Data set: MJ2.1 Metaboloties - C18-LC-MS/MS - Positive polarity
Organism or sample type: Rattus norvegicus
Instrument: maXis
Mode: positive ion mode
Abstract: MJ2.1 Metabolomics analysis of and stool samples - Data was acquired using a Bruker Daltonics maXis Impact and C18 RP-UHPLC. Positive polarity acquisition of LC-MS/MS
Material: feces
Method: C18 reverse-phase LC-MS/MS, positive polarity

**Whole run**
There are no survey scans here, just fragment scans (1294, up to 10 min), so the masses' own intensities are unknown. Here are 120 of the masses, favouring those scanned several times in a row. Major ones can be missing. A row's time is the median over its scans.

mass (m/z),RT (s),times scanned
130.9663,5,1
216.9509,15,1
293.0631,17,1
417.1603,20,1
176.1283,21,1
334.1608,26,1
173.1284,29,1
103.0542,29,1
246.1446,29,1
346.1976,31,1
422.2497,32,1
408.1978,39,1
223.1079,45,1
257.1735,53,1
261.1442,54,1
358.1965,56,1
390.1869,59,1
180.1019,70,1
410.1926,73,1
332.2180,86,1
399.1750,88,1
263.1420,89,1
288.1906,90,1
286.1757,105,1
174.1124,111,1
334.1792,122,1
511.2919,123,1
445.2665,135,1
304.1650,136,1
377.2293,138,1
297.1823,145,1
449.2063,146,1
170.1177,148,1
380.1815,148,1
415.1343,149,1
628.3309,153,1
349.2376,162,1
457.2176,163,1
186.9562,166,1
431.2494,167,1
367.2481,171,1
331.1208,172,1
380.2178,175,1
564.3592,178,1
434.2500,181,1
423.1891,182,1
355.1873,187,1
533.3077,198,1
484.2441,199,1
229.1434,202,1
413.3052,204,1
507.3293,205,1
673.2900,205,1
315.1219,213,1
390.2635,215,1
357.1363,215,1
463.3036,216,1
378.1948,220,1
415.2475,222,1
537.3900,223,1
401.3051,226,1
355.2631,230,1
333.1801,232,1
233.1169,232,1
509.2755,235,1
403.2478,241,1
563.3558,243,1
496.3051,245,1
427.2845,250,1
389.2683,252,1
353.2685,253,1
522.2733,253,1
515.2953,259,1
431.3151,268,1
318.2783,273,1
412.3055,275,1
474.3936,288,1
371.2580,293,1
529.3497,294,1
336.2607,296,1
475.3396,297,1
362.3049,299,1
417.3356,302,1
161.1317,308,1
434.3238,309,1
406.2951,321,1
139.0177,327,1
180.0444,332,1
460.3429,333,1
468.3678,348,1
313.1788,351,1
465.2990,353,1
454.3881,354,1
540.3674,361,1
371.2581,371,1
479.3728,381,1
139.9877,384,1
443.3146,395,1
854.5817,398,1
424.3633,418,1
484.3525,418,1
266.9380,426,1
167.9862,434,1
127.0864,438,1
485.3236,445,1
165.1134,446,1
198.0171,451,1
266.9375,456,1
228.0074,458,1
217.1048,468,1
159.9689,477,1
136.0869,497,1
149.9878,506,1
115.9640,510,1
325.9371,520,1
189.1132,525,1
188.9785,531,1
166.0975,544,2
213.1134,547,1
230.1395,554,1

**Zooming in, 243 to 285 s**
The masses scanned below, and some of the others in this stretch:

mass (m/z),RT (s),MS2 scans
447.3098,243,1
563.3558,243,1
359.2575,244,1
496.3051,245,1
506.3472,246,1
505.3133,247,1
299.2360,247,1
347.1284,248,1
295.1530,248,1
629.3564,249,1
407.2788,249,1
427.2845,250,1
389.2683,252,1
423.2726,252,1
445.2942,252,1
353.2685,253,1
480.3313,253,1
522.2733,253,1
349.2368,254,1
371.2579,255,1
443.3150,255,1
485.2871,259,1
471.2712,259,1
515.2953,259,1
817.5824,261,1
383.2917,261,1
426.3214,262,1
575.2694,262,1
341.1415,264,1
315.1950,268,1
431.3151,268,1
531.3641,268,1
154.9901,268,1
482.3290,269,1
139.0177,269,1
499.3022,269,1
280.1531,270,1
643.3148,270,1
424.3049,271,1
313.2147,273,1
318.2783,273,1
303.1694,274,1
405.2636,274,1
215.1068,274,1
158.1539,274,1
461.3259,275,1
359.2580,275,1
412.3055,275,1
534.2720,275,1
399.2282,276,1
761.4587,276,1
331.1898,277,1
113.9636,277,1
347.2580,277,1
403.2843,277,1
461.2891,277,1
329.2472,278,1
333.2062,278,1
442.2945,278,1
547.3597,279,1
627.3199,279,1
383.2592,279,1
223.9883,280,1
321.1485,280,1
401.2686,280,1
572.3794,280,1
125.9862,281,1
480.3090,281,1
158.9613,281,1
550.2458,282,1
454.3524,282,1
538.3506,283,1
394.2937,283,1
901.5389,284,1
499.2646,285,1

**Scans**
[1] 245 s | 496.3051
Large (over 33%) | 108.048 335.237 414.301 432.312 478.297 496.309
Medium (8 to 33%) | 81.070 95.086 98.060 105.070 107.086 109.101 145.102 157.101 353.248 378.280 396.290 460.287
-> Low-mass fragments fit 157.101 C12H13+, 145.102 C11H13+, 109.101 C8H13+, 107.086 C8H11+, 105.070 C8H9+, 98.060 C5H8NO+, 95.086 C7H11+, 81.070 C6H9+.

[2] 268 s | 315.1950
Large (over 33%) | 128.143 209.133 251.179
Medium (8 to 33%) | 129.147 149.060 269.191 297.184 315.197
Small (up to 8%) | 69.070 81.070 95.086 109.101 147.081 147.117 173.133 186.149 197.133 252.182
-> Composition C20H27O3+; not identified further.
Assigned peaks: 81.070: C6H9+ | 95.086: C7H11+ | 147.081: C10H11O+ | 147.117: C11H15+ | 149.060: C9H9O2+ | 173.133: C13H17+ | 209.133: C16H17+ | 251.179: C19H23+ | 269.191: C19H25O+ | 297.184: C20H25O2+ | 315.197: precursor
Candidates for C20H28O4 [M+H-H2O]+, with the chance of each: CC(C)(O)c1ccc2c(c1)C(O)CC1C(C)(C(=O)O)CCCC21C, p=0.21 | CC(C)c1ccc2c(c1)C(OO)CC1C(C)(C(=O)O)CCCC21C, p=0.08 | C=C1C(=O)C23CCC4C(C)(C(=O)O)CCCC4(C)C2CCC1(O)C3, p=0.03 | not listed, p=0.68

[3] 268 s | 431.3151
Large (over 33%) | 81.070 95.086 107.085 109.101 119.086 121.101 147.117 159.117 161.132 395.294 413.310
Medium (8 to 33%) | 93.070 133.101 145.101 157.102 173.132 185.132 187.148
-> Composition C27H43O4+; not identified further. Likely class: Steroids and steroid derivatives.
Assigned peaks: 81.070: C6H9+ | 93.070: C7H9+ | 95.086: C7H11+ | 107.085: C8H11+ | 109.101: C8H13+ | 119.086: C9H11+ | 121.101: C9H13+ | 133.101: C10H13+ | 145.101: C11H13+ | 147.117: C11H15+ | 157.102: C12H13+ | 159.117: C12H15+ | 161.132: C12H17+ | 173.132: C13H17+ | 185.132: C14H17+ | 187.148: C14H19+ | 395.294: C27H39O2+

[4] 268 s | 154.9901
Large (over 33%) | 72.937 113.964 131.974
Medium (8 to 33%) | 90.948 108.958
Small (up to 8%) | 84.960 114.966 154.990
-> Likely inorganic or metal-containing ion.

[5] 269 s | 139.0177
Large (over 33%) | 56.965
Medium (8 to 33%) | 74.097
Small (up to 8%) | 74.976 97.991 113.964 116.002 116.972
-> Likely inorganic or metal-containing ion.

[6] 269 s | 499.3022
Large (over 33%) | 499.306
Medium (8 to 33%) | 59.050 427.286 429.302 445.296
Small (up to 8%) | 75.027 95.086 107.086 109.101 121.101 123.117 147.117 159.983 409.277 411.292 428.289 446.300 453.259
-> Ion formula probably C28H44NaO6+. This ion alone may not settle the call.
Assigned peaks: 59.050: C3H7O+ | 95.086: C7H11+ | 107.086: C8H11+ | 109.101: C8H13+ | 121.101: C9H13+ | 123.117: C9H15+ | 147.117: C11H15+ | 428.289: C25H41NaO4+• | 445.296: C27H41O5+ | 499.306: precursor

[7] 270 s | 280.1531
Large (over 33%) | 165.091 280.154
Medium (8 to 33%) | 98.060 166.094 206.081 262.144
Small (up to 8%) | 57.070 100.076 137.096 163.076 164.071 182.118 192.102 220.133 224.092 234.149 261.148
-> Ion formula probably C15H22NO4+.
Assigned peaks: 98.060: C5H8NO+ | 164.071: C9H10NO2+ | 165.091: C10H13O2+ | 192.102: C11H14NO2+ | 206.081: C11H12NO3+ | 220.133: C13H18NO2+ | 224.092: C11H14NO4+ | 262.144: C15H20NO3+ | 280.154: precursor

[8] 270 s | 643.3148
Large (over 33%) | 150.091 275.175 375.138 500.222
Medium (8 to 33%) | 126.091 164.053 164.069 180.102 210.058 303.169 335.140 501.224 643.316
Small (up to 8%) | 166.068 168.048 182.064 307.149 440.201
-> Ion C33H47N4O7S+, likely [M+H]+ of C33H46N4O7S; structure open.
Assigned peaks: 126.091: C7H12NO+ | 150.091: C9H12NO+ | 164.053: C9H10NS+ | 164.069: C7H8N4O+• | 166.068: C9H12NS+ | 168.048: C8H10NOS+ | 180.102: C10H14NO2+ | 182.064: C9H12NOS+ | 210.058: C10H12NO2S+ | 275.175: C16H23N2O2+ | 335.140: C20H19N2O3+ | 375.138: C19H23N2O4S+ | 440.201: C24H30N3O3S+ | 500.222: C26H34N3O5S+ | 643.316: precursor

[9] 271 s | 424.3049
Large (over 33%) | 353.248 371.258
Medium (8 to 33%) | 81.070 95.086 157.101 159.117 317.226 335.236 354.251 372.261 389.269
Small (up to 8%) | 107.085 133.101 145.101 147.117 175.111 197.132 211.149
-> [M+NH4]+ of C24H38O5; probably CC(CCC(=O)O)C1CCC2C3C(=O)C(O)C4CC(O)CCC4(C)C3CCC12C or a near isomer.
Assigned peaks: 81.070: C6H9+ | 95.086: C7H11+ | 107.085: C8H11+ | 133.101: C10H13+ | 145.101: C11H13+ | 147.117: C11H15+ | 157.101: C12H13+ | 159.117: C12H15+ | 175.111: C12H15O+ | 197.132: C15H17+ | 211.149: C16H19+ | 335.236: C24H31O+ | 353.248: C24H33O2+ | 371.258: C24H35O3+ | 389.269: C24H37O4+
Candidates for C24H38O5 [M+NH4]+, with the chance of each: CC(CCC(=O)O)C1CCC2C3C(=O)C(O)C4CC(O)CCC4(C)C3CCC12C, p=0.14 | not listed, p=0.86

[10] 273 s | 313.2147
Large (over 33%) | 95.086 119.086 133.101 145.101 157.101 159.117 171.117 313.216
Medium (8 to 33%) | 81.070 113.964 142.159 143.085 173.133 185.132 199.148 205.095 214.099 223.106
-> Ion formula probably C21H29O2+.
Assigned peaks: 81.070: C6H9+ | 95.086: C7H11+ | 119.086: C9H11+ | 133.101: C10H13+ | 143.085: C11H11+ | 145.101: C11H13+ | 157.101: C12H13+ | 159.117: C12H15+ | 171.117: C13H15+ | 173.133: C13H17+ | 185.132: C14H17+ | 199.148: C15H19+ | 214.099: C14H14O2+• | 313.216: precursor

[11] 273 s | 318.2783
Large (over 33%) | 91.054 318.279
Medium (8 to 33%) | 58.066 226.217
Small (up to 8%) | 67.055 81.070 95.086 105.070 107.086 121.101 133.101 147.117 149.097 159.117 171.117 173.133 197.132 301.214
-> Ion C21H36NO+, likely [M]+ of C21H36NO; structure open. Likely class: Benzene and substituted derivatives.
Assigned peaks: 58.066: C3H8N+ | 67.055: C5H7+ | 81.070: C6H9+ | 91.054: C7H7+ | 95.086: C7H11+ | 105.070: C8H9+ | 107.086: C8H11+ | 121.101: C9H13+ | 133.101: C10H13+ | 147.117: C11H15+ | 149.097: C10H13O+ | 159.117: C12H15+ | 171.117: C13H15+ | 173.133: C13H17+ | 226.217: C14H28NO+ | 318.279: precursor
Candidates for C21H36NO [M]+, with the chance of each: CC(=O)CCCCCCCCCC[N+](C)(C)Cc1ccccc1 (in silico), p=0.17 | not listed, p=0.83

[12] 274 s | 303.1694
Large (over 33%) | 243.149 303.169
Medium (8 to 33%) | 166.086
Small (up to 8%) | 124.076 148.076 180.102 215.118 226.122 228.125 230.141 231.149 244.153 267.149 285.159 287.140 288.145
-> Tentatively CCC1=C(C)C(=O)NC1=Cc1[nH]c(C)c(CCC(=O)O)c1C or a related isomer (C17H22N2O3, [M+H]+).
Assigned peaks: 124.076: C7H10NO+ | 148.076: C9H10NO+ | 166.086: C9H12NO2+ | 243.149: C15H19N2O+ | 303.169: precursor
Candidates for C17H22N2O3 [M+H]+, with the chance of each: CCC1=C(C)C(=O)NC1=Cc1[nH]c(C)c(CCC(=O)O)c1C, p=0.29 | CCC1=C(CC)C(=Cc2[nH]cc(CCC(=O)O)c2C)NC1=O, p=0.05 | CCC1=C(C)C(=O)NC1=Cc1cc(C)c(CCCC(=O)O)[nH]1, p=0.04 | not listed, p=0.62

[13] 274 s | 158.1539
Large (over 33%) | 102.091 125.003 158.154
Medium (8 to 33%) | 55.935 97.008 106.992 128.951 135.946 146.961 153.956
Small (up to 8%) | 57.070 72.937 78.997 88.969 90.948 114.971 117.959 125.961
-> Ion C9H20NO+, likely [M+H]+ of C9H19NO; structure open.

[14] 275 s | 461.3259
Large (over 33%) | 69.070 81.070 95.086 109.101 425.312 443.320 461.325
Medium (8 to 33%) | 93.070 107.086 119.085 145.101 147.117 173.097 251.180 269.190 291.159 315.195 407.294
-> Ion formula probably C28H45O5+.
Assigned peaks: 69.070: C5H9+ | 81.070: C6H9+ | 93.070: C7H9+ | 95.086: C7H11+ | 107.086: C8H11+ | 109.101: C8H13+ | 119.085: C9H11+ | 145.101: C11H13+ | 147.117: C11H15+ | 173.097: C12H13O+ | 251.180: C19H23+ | 269.190: C19H25O+ | 291.159: C17H23O4+ | 315.195: C20H27O3+ | 407.294: C28H39O2+ | 461.325: precursor

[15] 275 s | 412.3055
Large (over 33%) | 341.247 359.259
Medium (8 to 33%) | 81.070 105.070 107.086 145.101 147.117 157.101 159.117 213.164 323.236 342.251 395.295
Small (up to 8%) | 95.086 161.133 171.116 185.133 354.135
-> [M+NH4]+ of C23H38O5; best candidate, uncertain: Norcholic acid, CC(CC(=O)O)C1CCC2C3C(O)CC4CC(O)CCC4(C)C3CC(O)C12C. Likely class: Steroids and steroid derivatives.
Assigned peaks: 81.070: C6H9+ | 95.086: C7H11+ | 105.070: C8H9+ | 107.086: C8H11+ | 145.101: C11H13+ | 147.117: C11H15+ | 157.101: C12H13+ | 159.117: C12H15+ | 161.133: C12H17+ | 171.116: C13H15+ | 185.133: C14H17+ | 213.164: C16H21+ | 323.236: C23H31O+ | 341.247: C23H33O2+ | 359.259: C23H35O3+
Candidates for C23H38O5 [M+NH4]+, with the chance of each: Norcholic acid, CC(CC(=O)O)C1CCC2C3C(O)CC4CC(O)CCC4(C)C3CC(O)C12C, p=0.52 | CC(CCC(=O)O)C1CCC2C1C(O)CC1C2C(O)CC2CC(O)CCC21C, p=0.08 | CC(CCC(=O)O)C1CCC2C3C(O)CC4CC(O)CCC4C3CC(O)C12C, p=0.05 | Noravicholic acid, CC(CC(=O)O)C1C(O)CC2C3C(O)CC4CC(O)CCC4(C)C3CCC21C, p=0.04 | CC(CCC(=O)O)C1C(O)CC2C1CCC1C2C(O)CC2CC(O)CCC21C, p=0.04 | not listed, p=0.27

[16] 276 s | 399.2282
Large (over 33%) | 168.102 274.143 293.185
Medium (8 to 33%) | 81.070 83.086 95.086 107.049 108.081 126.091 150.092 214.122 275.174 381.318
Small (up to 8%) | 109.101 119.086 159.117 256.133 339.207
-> Ion C23H31N2O4+, likely [M+H]+ of C23H30N2O4; structure open.
Assigned peaks: 81.070: C6H9+ | 83.086: C6H11+ | 95.086: C7H11+ | 107.049: C7H7O+ | 108.081: C7H10N+ | 109.101: C8H13+ | 119.086: C9H11+ | 126.091: C7H12NO+ | 150.092: C9H12NO+ | 168.102: C9H14NO2+ | 214.122: C14H16NO+ | 274.143: C16H20NO3+ | 275.174: C16H23N2O2+ | 293.185: C16H25N2O3+

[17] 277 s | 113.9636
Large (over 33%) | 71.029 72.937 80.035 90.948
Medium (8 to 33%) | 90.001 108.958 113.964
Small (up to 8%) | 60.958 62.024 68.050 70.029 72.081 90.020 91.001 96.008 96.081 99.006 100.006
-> Unknown.

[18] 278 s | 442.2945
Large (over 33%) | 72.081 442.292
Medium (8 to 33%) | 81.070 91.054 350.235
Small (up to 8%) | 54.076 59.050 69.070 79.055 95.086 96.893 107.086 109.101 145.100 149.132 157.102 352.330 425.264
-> Low-mass fragments fit 109.101 C8H13+, 107.086 C8H11+, 95.086 C7H11+, 91.054 C7H7+, 81.070 C6H9+, 79.055 C6H7+, 72.081 C4H10N+, 69.070 C5H9+, 59.050 C3H7O+. Commonly read as 91.054 (benzyl or tropylium), though other structures fit.

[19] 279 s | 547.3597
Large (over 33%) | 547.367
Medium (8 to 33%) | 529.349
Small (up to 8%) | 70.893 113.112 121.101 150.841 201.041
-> Losses from the precursor: H2O to 529.349. Low-mass fragments fit 121.101 C9H13+. Formula candidates: C28H55N2O4S2+ 0.09.

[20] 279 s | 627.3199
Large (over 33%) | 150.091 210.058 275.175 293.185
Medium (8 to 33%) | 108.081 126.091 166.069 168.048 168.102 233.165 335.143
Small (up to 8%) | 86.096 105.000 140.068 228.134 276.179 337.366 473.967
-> Ion C33H47N4O6S+, likely [M+H]+ of C33H46N4O6S; structure open.
Assigned peaks: 86.096: C5H12N+ | 108.081: C7H10N+ | 126.091: C7H12NO+ | 150.091: C9H12NO+ | 166.069: C9H12NS+ | 168.048: C8H10NOS+ | 168.102: C9H14NO2+ | 210.058: C10H12NO2S+ | 228.134: C10H18N3O3+ | 233.165: C14H21N2O+ | 275.175: C16H23N2O2+ | 293.185: C16H25N2O3+

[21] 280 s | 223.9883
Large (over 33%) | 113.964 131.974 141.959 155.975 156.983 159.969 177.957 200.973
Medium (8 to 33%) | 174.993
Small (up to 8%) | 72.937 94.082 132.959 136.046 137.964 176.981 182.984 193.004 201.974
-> Likely inorganic or metal-containing ion.

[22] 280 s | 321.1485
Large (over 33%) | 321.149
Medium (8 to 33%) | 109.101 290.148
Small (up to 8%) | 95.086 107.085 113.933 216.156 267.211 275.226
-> Low-mass fragments fit 109.101 C8H13+, 107.085 C8H11+, 95.086 C7H11+.

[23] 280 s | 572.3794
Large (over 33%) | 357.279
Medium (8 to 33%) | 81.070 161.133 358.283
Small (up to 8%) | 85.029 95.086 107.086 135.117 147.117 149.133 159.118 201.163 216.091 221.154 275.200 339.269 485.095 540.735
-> Composition C30H54NO9+; not identified further. Much of the strong signal is not assigned to this ion.

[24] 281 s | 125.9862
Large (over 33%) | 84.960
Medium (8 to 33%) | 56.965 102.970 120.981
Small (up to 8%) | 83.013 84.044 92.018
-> Probably not a sample metabolite as such: calcium adduct ion, CaC3H4NO2+.

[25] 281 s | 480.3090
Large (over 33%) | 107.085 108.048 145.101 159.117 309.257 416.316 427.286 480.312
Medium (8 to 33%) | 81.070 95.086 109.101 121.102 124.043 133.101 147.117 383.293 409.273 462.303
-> Low-mass fragments fit 159.117 C12H15+, 147.117 C11H15+, 145.101 C11H13+, 133.101 C10H13+, 121.102 C9H13+, 109.101 C8H13+, 107.085 C8H11+, 95.086 C7H11+, 81.070 C6H9+.

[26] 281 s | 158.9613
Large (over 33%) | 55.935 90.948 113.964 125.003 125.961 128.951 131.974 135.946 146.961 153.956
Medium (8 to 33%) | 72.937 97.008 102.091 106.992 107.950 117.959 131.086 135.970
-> Likely salt cluster ion.

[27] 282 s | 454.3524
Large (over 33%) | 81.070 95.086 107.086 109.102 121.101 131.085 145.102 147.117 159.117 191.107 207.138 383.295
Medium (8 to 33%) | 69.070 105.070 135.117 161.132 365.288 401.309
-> Ion C26H48NO5+, likely [M+NH4]+ of C26H44O5; structure open.
Assigned peaks: 69.070: C5H9+ | 81.070: C6H9+ | 95.086: C7H11+ | 105.070: C8H9+ | 107.086: C8H11+ | 109.102: C8H13+ | 121.101: C9H13+ | 131.085: C10H11+ | 135.117: C10H15+ | 145.102: C11H13+ | 147.117: C11H15+ | 159.117: C12H15+ | 161.132: C12H17+ | 191.107: C12H15O2+ | 207.138: C13H19O2+ | 383.295: C26H39O2+
Candidates for C26H44O5 [M+NH4]+, with the chance of each: CCC1C(O)C2C(CCC3(C)C2CC(O)C3C(C)CCC(=O)O)C2(C)CCC(O)CC12, p=0.11 | CCC1C(O)C2C3CCC(C(C)CCC(=O)O)C3(C)CC(O)C2C2(C)CCC(O)CC12, p=0.09 | not listed, p=0.80

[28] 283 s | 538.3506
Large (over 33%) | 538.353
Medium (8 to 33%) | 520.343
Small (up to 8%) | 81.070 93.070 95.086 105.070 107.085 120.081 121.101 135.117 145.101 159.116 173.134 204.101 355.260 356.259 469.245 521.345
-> Low-mass fragments fit 159.116 C12H15+, 145.101 C11H13+, 135.117 C10H15+, 121.101 C9H13+, 120.081 C8H10N+, 107.085 C8H11+, 105.070 C8H9+, 95.086 C7H11+, 93.070 C7H9+, 81.070 C6H9+.

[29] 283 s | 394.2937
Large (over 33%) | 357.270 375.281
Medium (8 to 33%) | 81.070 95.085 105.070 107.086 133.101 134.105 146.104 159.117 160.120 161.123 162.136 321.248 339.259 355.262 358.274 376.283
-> Low-mass fragments fit 159.117 C12H15+, 133.101 C10H13+, 107.086 C8H11+, 105.070 C8H9+, 95.085 C7H11+, 81.070 C6H9+.

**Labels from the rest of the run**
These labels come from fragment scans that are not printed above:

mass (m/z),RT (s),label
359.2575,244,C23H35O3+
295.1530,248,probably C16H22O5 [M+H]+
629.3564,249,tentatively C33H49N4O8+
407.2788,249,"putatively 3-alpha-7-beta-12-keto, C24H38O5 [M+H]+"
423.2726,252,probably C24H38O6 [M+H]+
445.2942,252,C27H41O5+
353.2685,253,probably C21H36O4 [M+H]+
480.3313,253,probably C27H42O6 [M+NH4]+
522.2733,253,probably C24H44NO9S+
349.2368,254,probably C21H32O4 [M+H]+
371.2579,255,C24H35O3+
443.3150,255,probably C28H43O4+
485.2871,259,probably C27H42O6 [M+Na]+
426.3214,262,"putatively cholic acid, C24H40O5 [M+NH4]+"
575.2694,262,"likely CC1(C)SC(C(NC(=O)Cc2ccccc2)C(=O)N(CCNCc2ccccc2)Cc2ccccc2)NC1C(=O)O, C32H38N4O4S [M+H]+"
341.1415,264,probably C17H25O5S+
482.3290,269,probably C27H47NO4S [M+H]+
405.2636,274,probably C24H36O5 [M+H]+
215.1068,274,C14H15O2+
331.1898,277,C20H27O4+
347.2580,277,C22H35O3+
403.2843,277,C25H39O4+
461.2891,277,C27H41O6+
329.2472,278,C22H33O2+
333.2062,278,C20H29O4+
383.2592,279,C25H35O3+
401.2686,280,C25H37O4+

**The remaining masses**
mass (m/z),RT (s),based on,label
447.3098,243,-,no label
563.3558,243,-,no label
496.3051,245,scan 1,no label
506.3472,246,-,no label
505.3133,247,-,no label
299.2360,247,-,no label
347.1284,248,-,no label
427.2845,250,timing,probably [M+H-2H2O]+ of the molecule that gives 480.3313 (C27H42O6)
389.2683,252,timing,probably [M+H-H2O]+ of the molecule that gives 407.2788 (putatively 3-alpha-7-beta-12-keto)
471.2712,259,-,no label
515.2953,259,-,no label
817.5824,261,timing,probably [2M+H]+ of the molecule that gives 426.3214 (putatively cholic acid)
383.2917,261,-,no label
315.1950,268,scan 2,C20H27O3+
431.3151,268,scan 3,C27H43O4+
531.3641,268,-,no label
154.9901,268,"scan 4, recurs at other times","probably an inorganic or metal-containing ion (perhaps background, or a peak's tail)"
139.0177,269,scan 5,probably an inorganic or metal-containing ion
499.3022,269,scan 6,tentatively C28H44NaO6+
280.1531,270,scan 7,tentatively C15H22NO4+
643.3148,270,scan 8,probably C33H46N4O7S [M+H]+
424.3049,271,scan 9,"likely CC(CCC(=O)O)C1CCC2C3C(=O)C(O)C4CC(O)CCC4(C)C3CCC12C or an isomer, C24H38O5 [M+NH4]+"
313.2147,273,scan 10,tentatively C21H29O2+
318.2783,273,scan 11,probably C21H36NO [M]+
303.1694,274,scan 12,"tentatively CCC1=C(C)C(=O)NC1=Cc1[nH]c(C)c(CCC(=O)O)c1C or an isomer, C17H22N2O3 [M+H]+"
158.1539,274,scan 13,probably C9H19NO [M+H]+
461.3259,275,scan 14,tentatively C28H45O5+
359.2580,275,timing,probably [M+H-2H2O]+ of the molecule that gives 412.3055 (tentatively Norcholic acid)
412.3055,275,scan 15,"tentatively Norcholic acid, C23H38O5 [M+NH4]+"
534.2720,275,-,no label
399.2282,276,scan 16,probably C23H30N2O4 [M+H]+
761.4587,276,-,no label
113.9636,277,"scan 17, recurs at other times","no label (perhaps background, or a peak's tail)"
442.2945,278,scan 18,no label
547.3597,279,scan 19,no label
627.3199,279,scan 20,probably C33H46N4O6S [M+H]+
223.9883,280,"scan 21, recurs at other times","probably an inorganic or metal-containing ion (perhaps background, or a peak's tail)"
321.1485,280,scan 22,no label
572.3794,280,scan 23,probably C30H54NO9+ (the spectrum may be mixed)
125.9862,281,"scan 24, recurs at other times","probably a calcium adduct ion (perhaps background, or a peak's tail)"
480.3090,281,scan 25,no label
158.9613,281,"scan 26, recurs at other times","probably a salt cluster ion (perhaps background, or a peak's tail)"
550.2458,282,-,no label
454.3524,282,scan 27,probably C26H44O5 [M+NH4]+
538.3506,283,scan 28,no label
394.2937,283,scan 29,no label
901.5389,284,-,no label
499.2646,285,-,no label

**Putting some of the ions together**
- At 249 s, 2 masses probably come from one molecule, putatively 3-alpha-7-beta-12-keto (C24H38O5): 407.2788 [M+H]+ and 389.2683 [M+H-H2O]+.
- At 253 s, 2 masses probably come from one molecule, C27H42O6: 480.3313 [M+NH4]+ and 427.2845 [M+H-2H2O]+.
- At 262 s, 2 masses probably come from one molecule, putatively cholic acid (C24H40O5): 426.3214 [M+NH4]+ and 817.5824 [2M+H]+.
- At 275 s, 2 masses probably come from one molecule, tentatively Norcholic acid (C23H38O5): 412.3055 [M+NH4]+ and 359.2580 [M+H-2H2O]+.